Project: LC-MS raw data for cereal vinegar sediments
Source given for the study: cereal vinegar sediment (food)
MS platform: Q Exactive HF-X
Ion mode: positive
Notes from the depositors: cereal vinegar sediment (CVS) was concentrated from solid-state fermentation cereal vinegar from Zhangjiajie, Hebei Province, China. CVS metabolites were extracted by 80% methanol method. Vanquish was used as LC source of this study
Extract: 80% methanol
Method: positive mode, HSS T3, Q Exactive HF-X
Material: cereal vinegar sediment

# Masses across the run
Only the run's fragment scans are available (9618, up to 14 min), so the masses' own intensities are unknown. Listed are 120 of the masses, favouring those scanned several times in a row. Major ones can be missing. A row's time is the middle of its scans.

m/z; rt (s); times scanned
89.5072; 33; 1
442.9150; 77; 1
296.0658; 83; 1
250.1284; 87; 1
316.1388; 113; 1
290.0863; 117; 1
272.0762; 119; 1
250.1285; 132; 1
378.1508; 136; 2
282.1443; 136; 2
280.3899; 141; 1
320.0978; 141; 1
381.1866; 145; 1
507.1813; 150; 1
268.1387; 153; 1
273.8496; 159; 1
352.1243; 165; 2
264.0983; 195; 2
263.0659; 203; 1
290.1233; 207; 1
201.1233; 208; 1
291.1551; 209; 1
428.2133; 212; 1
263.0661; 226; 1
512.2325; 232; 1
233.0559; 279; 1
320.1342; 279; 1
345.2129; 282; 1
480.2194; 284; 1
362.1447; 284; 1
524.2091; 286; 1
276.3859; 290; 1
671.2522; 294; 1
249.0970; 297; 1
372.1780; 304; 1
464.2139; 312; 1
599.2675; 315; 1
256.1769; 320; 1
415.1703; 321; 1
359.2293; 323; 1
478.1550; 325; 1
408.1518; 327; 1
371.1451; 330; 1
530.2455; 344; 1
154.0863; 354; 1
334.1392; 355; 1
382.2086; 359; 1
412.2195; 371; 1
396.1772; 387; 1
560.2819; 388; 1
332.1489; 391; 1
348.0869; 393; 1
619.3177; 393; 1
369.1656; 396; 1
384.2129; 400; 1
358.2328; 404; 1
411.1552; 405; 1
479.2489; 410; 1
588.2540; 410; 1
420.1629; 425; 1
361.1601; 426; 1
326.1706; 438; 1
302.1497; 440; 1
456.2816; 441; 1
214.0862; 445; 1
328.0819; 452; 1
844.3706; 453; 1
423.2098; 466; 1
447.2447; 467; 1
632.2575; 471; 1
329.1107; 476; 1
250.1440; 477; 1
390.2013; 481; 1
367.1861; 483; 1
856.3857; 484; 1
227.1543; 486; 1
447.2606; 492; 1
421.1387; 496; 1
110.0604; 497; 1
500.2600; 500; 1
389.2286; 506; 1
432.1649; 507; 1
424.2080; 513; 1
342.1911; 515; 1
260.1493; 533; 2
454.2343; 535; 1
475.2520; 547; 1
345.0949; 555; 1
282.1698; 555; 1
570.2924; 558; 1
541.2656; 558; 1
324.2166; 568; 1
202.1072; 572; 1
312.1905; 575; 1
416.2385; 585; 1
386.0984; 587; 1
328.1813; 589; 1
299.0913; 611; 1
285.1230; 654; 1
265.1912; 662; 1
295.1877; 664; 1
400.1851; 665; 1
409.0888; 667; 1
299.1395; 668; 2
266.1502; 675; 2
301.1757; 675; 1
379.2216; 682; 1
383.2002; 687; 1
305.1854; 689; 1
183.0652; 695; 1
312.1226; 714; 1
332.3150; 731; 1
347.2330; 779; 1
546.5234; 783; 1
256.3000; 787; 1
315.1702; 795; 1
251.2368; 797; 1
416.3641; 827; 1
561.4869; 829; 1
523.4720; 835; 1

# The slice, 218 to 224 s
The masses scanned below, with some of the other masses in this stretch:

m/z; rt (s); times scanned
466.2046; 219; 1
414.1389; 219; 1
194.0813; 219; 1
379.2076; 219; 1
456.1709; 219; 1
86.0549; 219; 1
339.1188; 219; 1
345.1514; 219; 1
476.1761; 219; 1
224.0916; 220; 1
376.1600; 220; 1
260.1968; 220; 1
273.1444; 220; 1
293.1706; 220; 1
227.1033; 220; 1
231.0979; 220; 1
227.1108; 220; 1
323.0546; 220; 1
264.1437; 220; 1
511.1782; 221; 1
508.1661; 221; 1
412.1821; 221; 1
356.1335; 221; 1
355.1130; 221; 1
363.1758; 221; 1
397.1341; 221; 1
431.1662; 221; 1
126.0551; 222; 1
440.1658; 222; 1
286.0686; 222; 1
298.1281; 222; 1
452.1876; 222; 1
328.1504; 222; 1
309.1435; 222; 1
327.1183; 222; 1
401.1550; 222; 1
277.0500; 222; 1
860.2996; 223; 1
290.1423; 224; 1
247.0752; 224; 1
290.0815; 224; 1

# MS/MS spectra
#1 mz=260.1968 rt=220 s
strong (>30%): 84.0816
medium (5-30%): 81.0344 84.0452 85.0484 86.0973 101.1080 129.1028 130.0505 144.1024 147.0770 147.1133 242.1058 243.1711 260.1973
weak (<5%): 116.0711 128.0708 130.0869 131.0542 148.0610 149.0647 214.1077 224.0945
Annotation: C12H26N3O3+; most likely C12H25N3O3 as [M+H]+. No structure assigned. Class: Carboxylic acids and derivatives.
Chance of each structure for C12H25N3O3 [M+H]+:
Lysyl-Isoleucine, CCC(C)C(NC(=O)C(N)CCCCN)C(=O)O (9%)
isoleucyl-lysine, CCC(C)C(N)C(=O)NC(CCCCN)C(=O)O (5%)
H-Lys-Leu-OH, CC(C)CC(NC(=O)C(N)CCCCN)C(=O)O (5%)
6-amino-2-(2-aminohexanoylamino)hexanoic acid, CCCCC(N)C(=O)NC(CCCCN)C(=O)O (3%)
not listed (78%)
Annotated peaks:
81.0344 = C5H5O+
84.0452 = C4H6NO+
84.0816 = C5H10N+
86.0973 = C5H12N+
101.1080 = C5H13N2+
129.1028 = C6H13N2O+
130.0505 = C5H8NO3+
144.1024 = C7H14NO2+
147.0770 = C5H11N2O3+
147.1133 = C6H15N2O2+
243.1711 = C12H23N2O3+ (NH3 lost)
260.1973 = C12H26N3O3+ (precursor)

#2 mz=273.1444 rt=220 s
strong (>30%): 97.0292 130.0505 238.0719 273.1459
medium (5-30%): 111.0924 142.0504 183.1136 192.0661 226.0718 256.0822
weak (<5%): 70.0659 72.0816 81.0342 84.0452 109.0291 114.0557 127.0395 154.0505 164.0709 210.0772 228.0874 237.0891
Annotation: Best ion formula, uncertain: C12H21N2O5+. Another ion of the same compound would help confirm this.
Annotated peaks:
70.0659 = C4H8N+
84.0452 = C4H6NO+
97.0292 = C5H5O2+
109.0291 = C6H5O2+
111.0924 = C6H11N2+
114.0557 = C5H8NO2+
127.0395 = C6H7O3+
130.0505 = C5H8NO3+
142.0504 = C6H8NO3+
154.0505 = C7H8NO3+
164.0709 = C9H10NO2+
183.1136 = C9H15N2O2+ (C3H6O3 lost)
192.0661 = C10H10NO3+
210.0772 = C10H12NO4+
273.1459 = C12H21N2O5+ (precursor)

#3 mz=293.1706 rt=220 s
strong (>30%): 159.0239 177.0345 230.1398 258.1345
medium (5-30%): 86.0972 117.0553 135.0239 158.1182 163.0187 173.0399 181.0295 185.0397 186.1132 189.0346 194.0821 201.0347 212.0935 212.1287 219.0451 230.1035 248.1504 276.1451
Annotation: C12H25N2O6+; most likely C12H21NO6 as [M+NH4]+. No structure assigned.

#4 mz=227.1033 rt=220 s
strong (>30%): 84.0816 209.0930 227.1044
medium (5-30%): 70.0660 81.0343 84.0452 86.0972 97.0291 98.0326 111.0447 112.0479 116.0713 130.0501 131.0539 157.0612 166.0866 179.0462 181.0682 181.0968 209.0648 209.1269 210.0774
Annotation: C10H15N2O4+; most likely C10H14N2O4 as [M+H]+. No structure assigned.
Annotated peaks:
70.0660 = C4H8N+
81.0343 = C5H5O+
84.0452 = C4H6NO+
84.0816 = C5H10N+
86.0972 = C5H12N+
97.0291 = C5H5O2+
111.0447 = C6H7O2+
116.0713 = C5H10NO2+
130.0501 = C5H8NO3+ (C5H7NO lost)
157.0612 = C6H9N2O3+ (C4H6O lost)
166.0866 = C9H12NO2+ (CH3NO2 lost)
179.0462 = C8H7N2O3+
209.0930 = C10H13N2O3+ (H2O lost)
210.0774 = C10H12NO4+ (NH3 lost)
227.1044 = C10H15N2O4+ (precursor)

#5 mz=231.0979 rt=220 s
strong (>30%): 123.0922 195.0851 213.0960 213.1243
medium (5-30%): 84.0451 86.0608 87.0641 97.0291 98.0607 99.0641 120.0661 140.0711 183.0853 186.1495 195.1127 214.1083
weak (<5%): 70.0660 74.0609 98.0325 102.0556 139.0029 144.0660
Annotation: Fragments with one fitting formula: 140.0711 C7H10NO2+, 123.0922 C7H11N2+, 120.0661 C4H10NO3+, 98.0607 C5H8NO+, 97.0291 C5H5O2+, 86.0608 C4H8NO+, 84.0451 C4H6NO+.

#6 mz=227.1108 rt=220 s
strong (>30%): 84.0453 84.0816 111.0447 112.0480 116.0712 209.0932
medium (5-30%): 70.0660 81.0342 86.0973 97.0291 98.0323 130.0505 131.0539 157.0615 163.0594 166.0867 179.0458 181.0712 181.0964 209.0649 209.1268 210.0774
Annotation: Fragments with one fitting formula: 130.0505 C5H8NO3+, 116.0712 C5H10NO2+, 111.0447 C6H7O2+, 97.0291 C5H5O2+, 84.0453 C4H6NO+, 81.0342 C5H5O+, 70.0660 C4H8N+. Possible markers: 84.0453 (glutamate or glutamine fragment), 70.0660 (proline immonium).

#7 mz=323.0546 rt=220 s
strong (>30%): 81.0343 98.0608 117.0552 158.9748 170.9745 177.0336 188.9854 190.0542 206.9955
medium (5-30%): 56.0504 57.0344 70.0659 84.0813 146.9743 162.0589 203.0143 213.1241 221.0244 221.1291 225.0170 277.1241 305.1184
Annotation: Formula candidates: C10H15N2O8S+ 0.18. Fragments with one fitting formula: 117.0552 C5H9O3+, 98.0608 C5H8NO+, 84.0813 C5H10N+, 81.0343 C5H5O+, 70.0659 C4H8N+, 57.0344 C3H5O+, 56.0504 C3H6N+. Possible markers: 70.0659 (proline immonium).

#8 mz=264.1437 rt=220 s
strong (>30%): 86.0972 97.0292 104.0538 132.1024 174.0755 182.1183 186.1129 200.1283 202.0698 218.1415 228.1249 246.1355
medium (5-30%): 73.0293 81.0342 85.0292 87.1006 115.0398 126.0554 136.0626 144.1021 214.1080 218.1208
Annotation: Best ion formula, uncertain: C11H22NO6+.
Annotated peaks:
73.0293 = C3H5O2+
81.0342 = C5H5O+
85.0292 = C4H5O2+
86.0972 = C5H12N+
97.0292 = C5H5O2+
115.0398 = C5H7O3+
126.0554 = C6H8NO2+
132.1024 = C6H14NO2+
144.1021 = C7H14NO2+
182.1183 = C10H16NO2+
186.1129 = C9H16NO3+ (C2H6O3 lost)
200.1283 = C10H18NO3+ (CH2O2 + H2O lost)
214.1080 = C10H16NO4+
228.1249 = C11H18NO4+ (2 H2O lost)
246.1355 = C11H20NO5+ (H2O lost)

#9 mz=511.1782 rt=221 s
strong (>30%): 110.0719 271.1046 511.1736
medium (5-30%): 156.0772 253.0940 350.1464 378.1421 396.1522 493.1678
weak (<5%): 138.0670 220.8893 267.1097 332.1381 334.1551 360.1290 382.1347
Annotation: C20H27N6O10+; most likely C20H26N6O10 as [M+H]+. No structure assigned. Class: Polypeptides.
Chance of each structure:
O=C(O)CCC(NC(=O)C1CCC(=O)N1)C(=O)NC(Cc1cnc[nH]1)C(=O)NC(CC(=O)O)C(=O)O as [M+H]+ (in silico) (8%)
NC(CCC(=O)O)C(=O)NC(CCC(=O)O)C(=O)NC(Cc1cnc[nH]1)C(=O)NC(CC(=O)O)C(=O)O as [M+H-H2O]+ (in silico) (4%)
not listed (88%)
Annotated peaks:
110.0719 = C5H8N3+
156.0772 = C6H10N3O2+
253.0940 = C10H13N4O4+
396.1522 = C16H22N5O7+

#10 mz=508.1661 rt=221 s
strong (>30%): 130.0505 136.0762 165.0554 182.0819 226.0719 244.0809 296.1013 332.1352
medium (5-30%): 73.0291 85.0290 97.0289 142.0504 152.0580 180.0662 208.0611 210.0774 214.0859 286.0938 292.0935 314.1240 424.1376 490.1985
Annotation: Best ion formula, uncertain: C20H30NO14+.
Annotated peaks:
73.0291 = C3H5O2+
85.0290 = C4H5O2+
97.0289 = C5H5O2+
130.0505 = C5H8NO3+
136.0762 = C8H10NO+
142.0504 = C6H8NO3+
165.0554 = C9H9O3+
180.0662 = C9H10NO3+
182.0819 = C9H12NO3+
208.0611 = C10H10NO4+
210.0774 = C10H12NO4+
226.0719 = C10H12NO5+
286.0938 = C12H16NO7+
314.1240 = C14H20NO7+
332.1352 = C14H22NO8+

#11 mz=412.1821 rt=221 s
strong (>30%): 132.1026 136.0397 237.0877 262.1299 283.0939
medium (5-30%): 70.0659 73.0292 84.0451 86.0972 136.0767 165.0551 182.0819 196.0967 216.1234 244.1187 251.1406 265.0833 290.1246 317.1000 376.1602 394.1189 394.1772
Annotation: Fragments with one fitting formula: 136.0767 C8H10NO+, 132.1026 C6H14NO2+, 86.0972 C5H12N+, 84.0451 C4H6NO+, 73.0292 C3H5O2+, 70.0659 C4H8N+. Possible markers: 86.0972 (leucine or isoleucine immonium).

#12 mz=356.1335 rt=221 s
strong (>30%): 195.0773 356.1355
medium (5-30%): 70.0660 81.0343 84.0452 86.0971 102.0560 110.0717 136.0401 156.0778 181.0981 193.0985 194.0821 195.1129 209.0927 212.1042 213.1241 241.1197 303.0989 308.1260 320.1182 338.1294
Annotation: Losses from the precursor: C6H10O5 to 194.0821. Fragments with one fitting formula: 156.0778 C6H10N3O2+, 110.0717 C5H8N3+, 102.0560 C4H8NO2+, 86.0971 C5H12N+, 84.0452 C4H6NO+, 81.0343 C5H5O+, 70.0660 C4H8N+. Possible markers: 110.0717 (histidine immonium), 86.0971 (leucine or isoleucine immonium), 84.0452 (glutamate or glutamine fragment).

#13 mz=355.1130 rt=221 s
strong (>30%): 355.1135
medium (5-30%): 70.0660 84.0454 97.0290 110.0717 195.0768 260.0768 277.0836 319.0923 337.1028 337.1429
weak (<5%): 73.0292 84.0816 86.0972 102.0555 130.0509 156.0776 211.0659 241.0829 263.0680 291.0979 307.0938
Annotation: Losses from the precursor: 2 H2O to 319.0923, CH2O2 + H2O to 291.0979. Fragments with one fitting formula: 156.0776 C6H10N3O2+, 130.0509 C5H8NO3+, 110.0717 C5H8N3+, 102.0555 C4H8NO2+, 97.0290 C5H5O2+, 86.0972 C5H12N+, 84.0816 C5H10N+, 73.0292 C3H5O2+, 70.0660 C4H8N+. Possible markers: 110.0717 (histidine immonium), 86.0972 (leucine or isoleucine immonium), 70.0660 (proline immonium).

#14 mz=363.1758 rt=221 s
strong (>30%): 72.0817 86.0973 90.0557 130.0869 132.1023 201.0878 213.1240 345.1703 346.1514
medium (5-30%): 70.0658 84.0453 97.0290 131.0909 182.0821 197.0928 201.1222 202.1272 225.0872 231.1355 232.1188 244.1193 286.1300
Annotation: Best ion formula, uncertain: C15H27N2O8+. A better scan would help confirm this.
Annotated peaks:
70.0658 = C4H8N+
72.0817 = C4H10N+
84.0453 = C4H6NO+
86.0973 = C5H12N+
90.0557 = C3H8NO2+
97.0290 = C5H5O2+
130.0869 = C6H12NO2+
132.1023 = C6H14NO2+
182.0821 = C9H12NO3+
197.0928 = C9H13N2O3+
201.0878 = C8H13N2O4+
213.1240 = C10H17N2O3+
231.1355 = C10H19N2O4+
232.1188 = C10H18NO5+
244.1193 = C11H18NO5+
286.1300 = C13H20NO6+ (C2H7NO2 lost)
346.1514 = C15H24NO8+ (NH3 lost)

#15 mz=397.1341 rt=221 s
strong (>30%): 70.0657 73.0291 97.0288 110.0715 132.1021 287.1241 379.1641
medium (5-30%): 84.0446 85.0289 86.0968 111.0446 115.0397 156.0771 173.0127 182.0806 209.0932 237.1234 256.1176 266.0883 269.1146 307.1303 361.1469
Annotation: Losses from the precursor: C12H20O10 to 73.0291. Fragments with one fitting formula: 156.0771 C6H10N3O2+, 115.0397 C5H7O3+, 111.0446 C6H7O2+, 110.0715 C5H8N3+, 97.0288 C5H5O2+, 86.0968 C5H12N+, 85.0289 C4H5O2+, 84.0446 C4H6NO+, 73.0291 C3H5O2+, 70.0657 C4H8N+. Possible markers: 110.0715 (histidine immonium), 86.0968 (leucine or isoleucine immonium), 84.0446 (glutamate or glutamine fragment).

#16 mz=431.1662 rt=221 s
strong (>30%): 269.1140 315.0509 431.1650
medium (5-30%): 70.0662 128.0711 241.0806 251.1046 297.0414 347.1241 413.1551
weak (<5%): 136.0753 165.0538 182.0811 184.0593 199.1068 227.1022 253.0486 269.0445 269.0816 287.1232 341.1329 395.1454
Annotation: Losses from the precursor: C6H10O5 to 269.1140, C6H12O6 to 251.1046. Fragments with one fitting formula: 128.0711 C6H10NO2+.

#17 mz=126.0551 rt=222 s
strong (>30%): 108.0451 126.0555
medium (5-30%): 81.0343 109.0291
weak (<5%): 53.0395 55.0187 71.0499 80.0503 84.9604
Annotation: The ion is C6H8NO2+.
Annotated peaks:
81.0343 = C5H5O+ (CH3NO lost)
108.0451 = C6H6NO+ (H2O lost)
109.0291 = C6H5O2+ (NH3 lost)
126.0555 = C6H8NO2+ (precursor)

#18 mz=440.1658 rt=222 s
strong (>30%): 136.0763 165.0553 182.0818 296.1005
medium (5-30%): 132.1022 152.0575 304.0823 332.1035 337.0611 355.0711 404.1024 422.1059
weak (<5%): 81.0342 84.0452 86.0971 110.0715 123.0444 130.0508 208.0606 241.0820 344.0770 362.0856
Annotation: C19H26N3O9+; most likely C19H25N3O9 as [M+H]+. No structure assigned.
Annotated peaks:
84.0452 = C4H6NO+
132.1022 = C6H14NO2+
136.0763 = C8H10NO+
165.0553 = C9H9O3+
182.0818 = C9H12NO3+
241.0820 = C10H13N2O5+
296.1005 = C13H16N2O6+•
304.0823 = C15H14NO6+

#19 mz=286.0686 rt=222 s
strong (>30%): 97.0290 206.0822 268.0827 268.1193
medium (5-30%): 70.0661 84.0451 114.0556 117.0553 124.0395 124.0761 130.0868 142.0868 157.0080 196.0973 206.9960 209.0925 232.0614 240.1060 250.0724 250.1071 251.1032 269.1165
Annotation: Fragments with one fitting formula: 142.0868 C7H12NO2+, 130.0868 C6H12NO2+, 124.0761 C7H10NO+, 117.0553 C5H9O3+, 114.0556 C5H8NO2+, 97.0290 C5H5O2+, 84.0451 C4H6NO+, 70.0661 C4H8N+. Possible markers: 70.0661 (proline immonium).

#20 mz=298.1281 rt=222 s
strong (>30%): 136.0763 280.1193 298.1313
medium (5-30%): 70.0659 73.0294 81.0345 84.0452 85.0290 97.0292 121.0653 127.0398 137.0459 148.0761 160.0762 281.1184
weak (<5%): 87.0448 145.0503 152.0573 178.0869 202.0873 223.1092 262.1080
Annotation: The ion is C14H20NO6+.
Chance of each structure:
COc1ccc(C=NC2C(O)OC(CO)C(O)C2O)cc1 as [M+H]+ (23%)
Oc1ccc(C(O)CNCC2(O)OCC(O)C(O)C2O)cc1 as [M+H-H2O]+ (in silico) (11%)
not listed (66%)
Annotated peaks:
70.0659 = C4H8N+
73.0294 = C3H5O2+
81.0345 = C5H5O+
84.0452 = C4H6NO+
85.0290 = C4H5O2+
97.0292 = C5H5O2+
121.0653 = C8H9O+
127.0398 = C6H7O3+
136.0763 = C8H10NO+
137.0459 = C4H9O5+
148.0761 = C9H10NO+
160.0762 = C10H10NO+
280.1193 = C14H18NO5+ (H2O lost)
298.1313 = C14H20NO6+ (precursor)

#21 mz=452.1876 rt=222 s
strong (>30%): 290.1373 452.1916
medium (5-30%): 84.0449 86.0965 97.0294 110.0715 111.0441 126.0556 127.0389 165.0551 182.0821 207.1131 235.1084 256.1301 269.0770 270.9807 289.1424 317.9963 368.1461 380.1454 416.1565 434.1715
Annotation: Losses from the precursor: C6H10O5 to 290.1373. Fragments with one fitting formula: 126.0556 C6H8NO2+, 110.0715 C5H8N3+, 97.0294 C5H5O2+, 86.0965 C5H12N+, 84.0449 C4H6NO+.

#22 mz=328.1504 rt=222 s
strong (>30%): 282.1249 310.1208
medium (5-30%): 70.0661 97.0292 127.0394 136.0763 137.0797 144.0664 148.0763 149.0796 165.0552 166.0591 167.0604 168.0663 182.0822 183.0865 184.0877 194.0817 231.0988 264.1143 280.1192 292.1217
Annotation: Best ion formula, uncertain: C14H22N3O6+. Another ion of the same compound would help confirm this.
Annotated peaks:
70.0661 = C4H8N+
97.0292 = C5H5O2+
127.0394 = C6H7O3+
136.0763 = C8H10NO+
144.0664 = C6H10NO3+
148.0763 = C9H10NO+
165.0552 = C9H9O3+
167.0604 = C11H7N2+
168.0663 = C8H10NO3+
182.0822 = C9H12NO3+
183.0865 = C6H15O6+
184.0877 = C11H10N3+
194.0817 = C10H12NO3+
231.0988 = C9H15N2O5+ (C5H7NO lost)

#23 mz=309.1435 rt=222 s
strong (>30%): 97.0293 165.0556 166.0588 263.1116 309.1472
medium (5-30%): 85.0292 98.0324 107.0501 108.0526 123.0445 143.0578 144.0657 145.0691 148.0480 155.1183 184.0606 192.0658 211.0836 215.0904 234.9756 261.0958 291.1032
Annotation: Fragments with one fitting formula: 155.1183 C8H15N2O+, 144.0657 C6H10NO3+, 123.0445 C7H7O2+, 107.0501 C7H7O+, 97.0293 C5H5O2+, 85.0292 C4H5O2+.

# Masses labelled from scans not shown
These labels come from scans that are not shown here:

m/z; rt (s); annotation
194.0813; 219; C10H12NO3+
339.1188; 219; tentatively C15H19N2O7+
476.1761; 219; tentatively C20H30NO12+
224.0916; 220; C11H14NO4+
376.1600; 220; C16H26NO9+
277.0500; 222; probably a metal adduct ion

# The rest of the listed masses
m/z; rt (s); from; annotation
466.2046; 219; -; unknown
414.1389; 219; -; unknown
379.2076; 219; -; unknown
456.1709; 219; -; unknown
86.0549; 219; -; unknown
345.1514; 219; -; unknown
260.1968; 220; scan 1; probably C12H25N3O3 [M+H]+
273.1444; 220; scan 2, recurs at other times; tentatively C12H21N2O5+ (perhaps background, or a peak's tail)
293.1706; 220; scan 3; probably C12H21NO6 [M+NH4]+
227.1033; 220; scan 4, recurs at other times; probably C10H14N2O4 [M+H]+ (perhaps background, or a peak's tail)
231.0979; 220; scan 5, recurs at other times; unknown (perhaps background, or a peak's tail)
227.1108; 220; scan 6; unknown
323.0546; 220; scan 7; unknown
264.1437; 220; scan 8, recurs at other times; tentatively C11H22NO6+ (perhaps background, or a peak's tail)
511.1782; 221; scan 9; probably C20H26N6O10 [M+H]+
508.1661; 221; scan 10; tentatively C20H30NO14+
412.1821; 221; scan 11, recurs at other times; unknown (perhaps background, or a peak's tail)
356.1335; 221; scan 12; unknown
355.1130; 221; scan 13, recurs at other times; unknown (perhaps background, or a peak's tail)
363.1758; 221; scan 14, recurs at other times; tentatively C15H27N2O8+ (perhaps background, or a peak's tail)
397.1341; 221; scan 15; unknown
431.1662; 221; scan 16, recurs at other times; unknown (perhaps background, or a peak's tail)
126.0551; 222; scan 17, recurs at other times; C6H8NO2+ (perhaps background, or a peak's tail)
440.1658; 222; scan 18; probably C19H25N3O9 [M+H]+
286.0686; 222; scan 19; unknown
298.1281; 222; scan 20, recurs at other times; C14H20NO6+ (perhaps background, or a peak's tail)
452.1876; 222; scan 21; unknown
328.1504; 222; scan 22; tentatively C14H22N3O6+
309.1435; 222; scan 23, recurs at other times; unknown (perhaps background, or a peak's tail)
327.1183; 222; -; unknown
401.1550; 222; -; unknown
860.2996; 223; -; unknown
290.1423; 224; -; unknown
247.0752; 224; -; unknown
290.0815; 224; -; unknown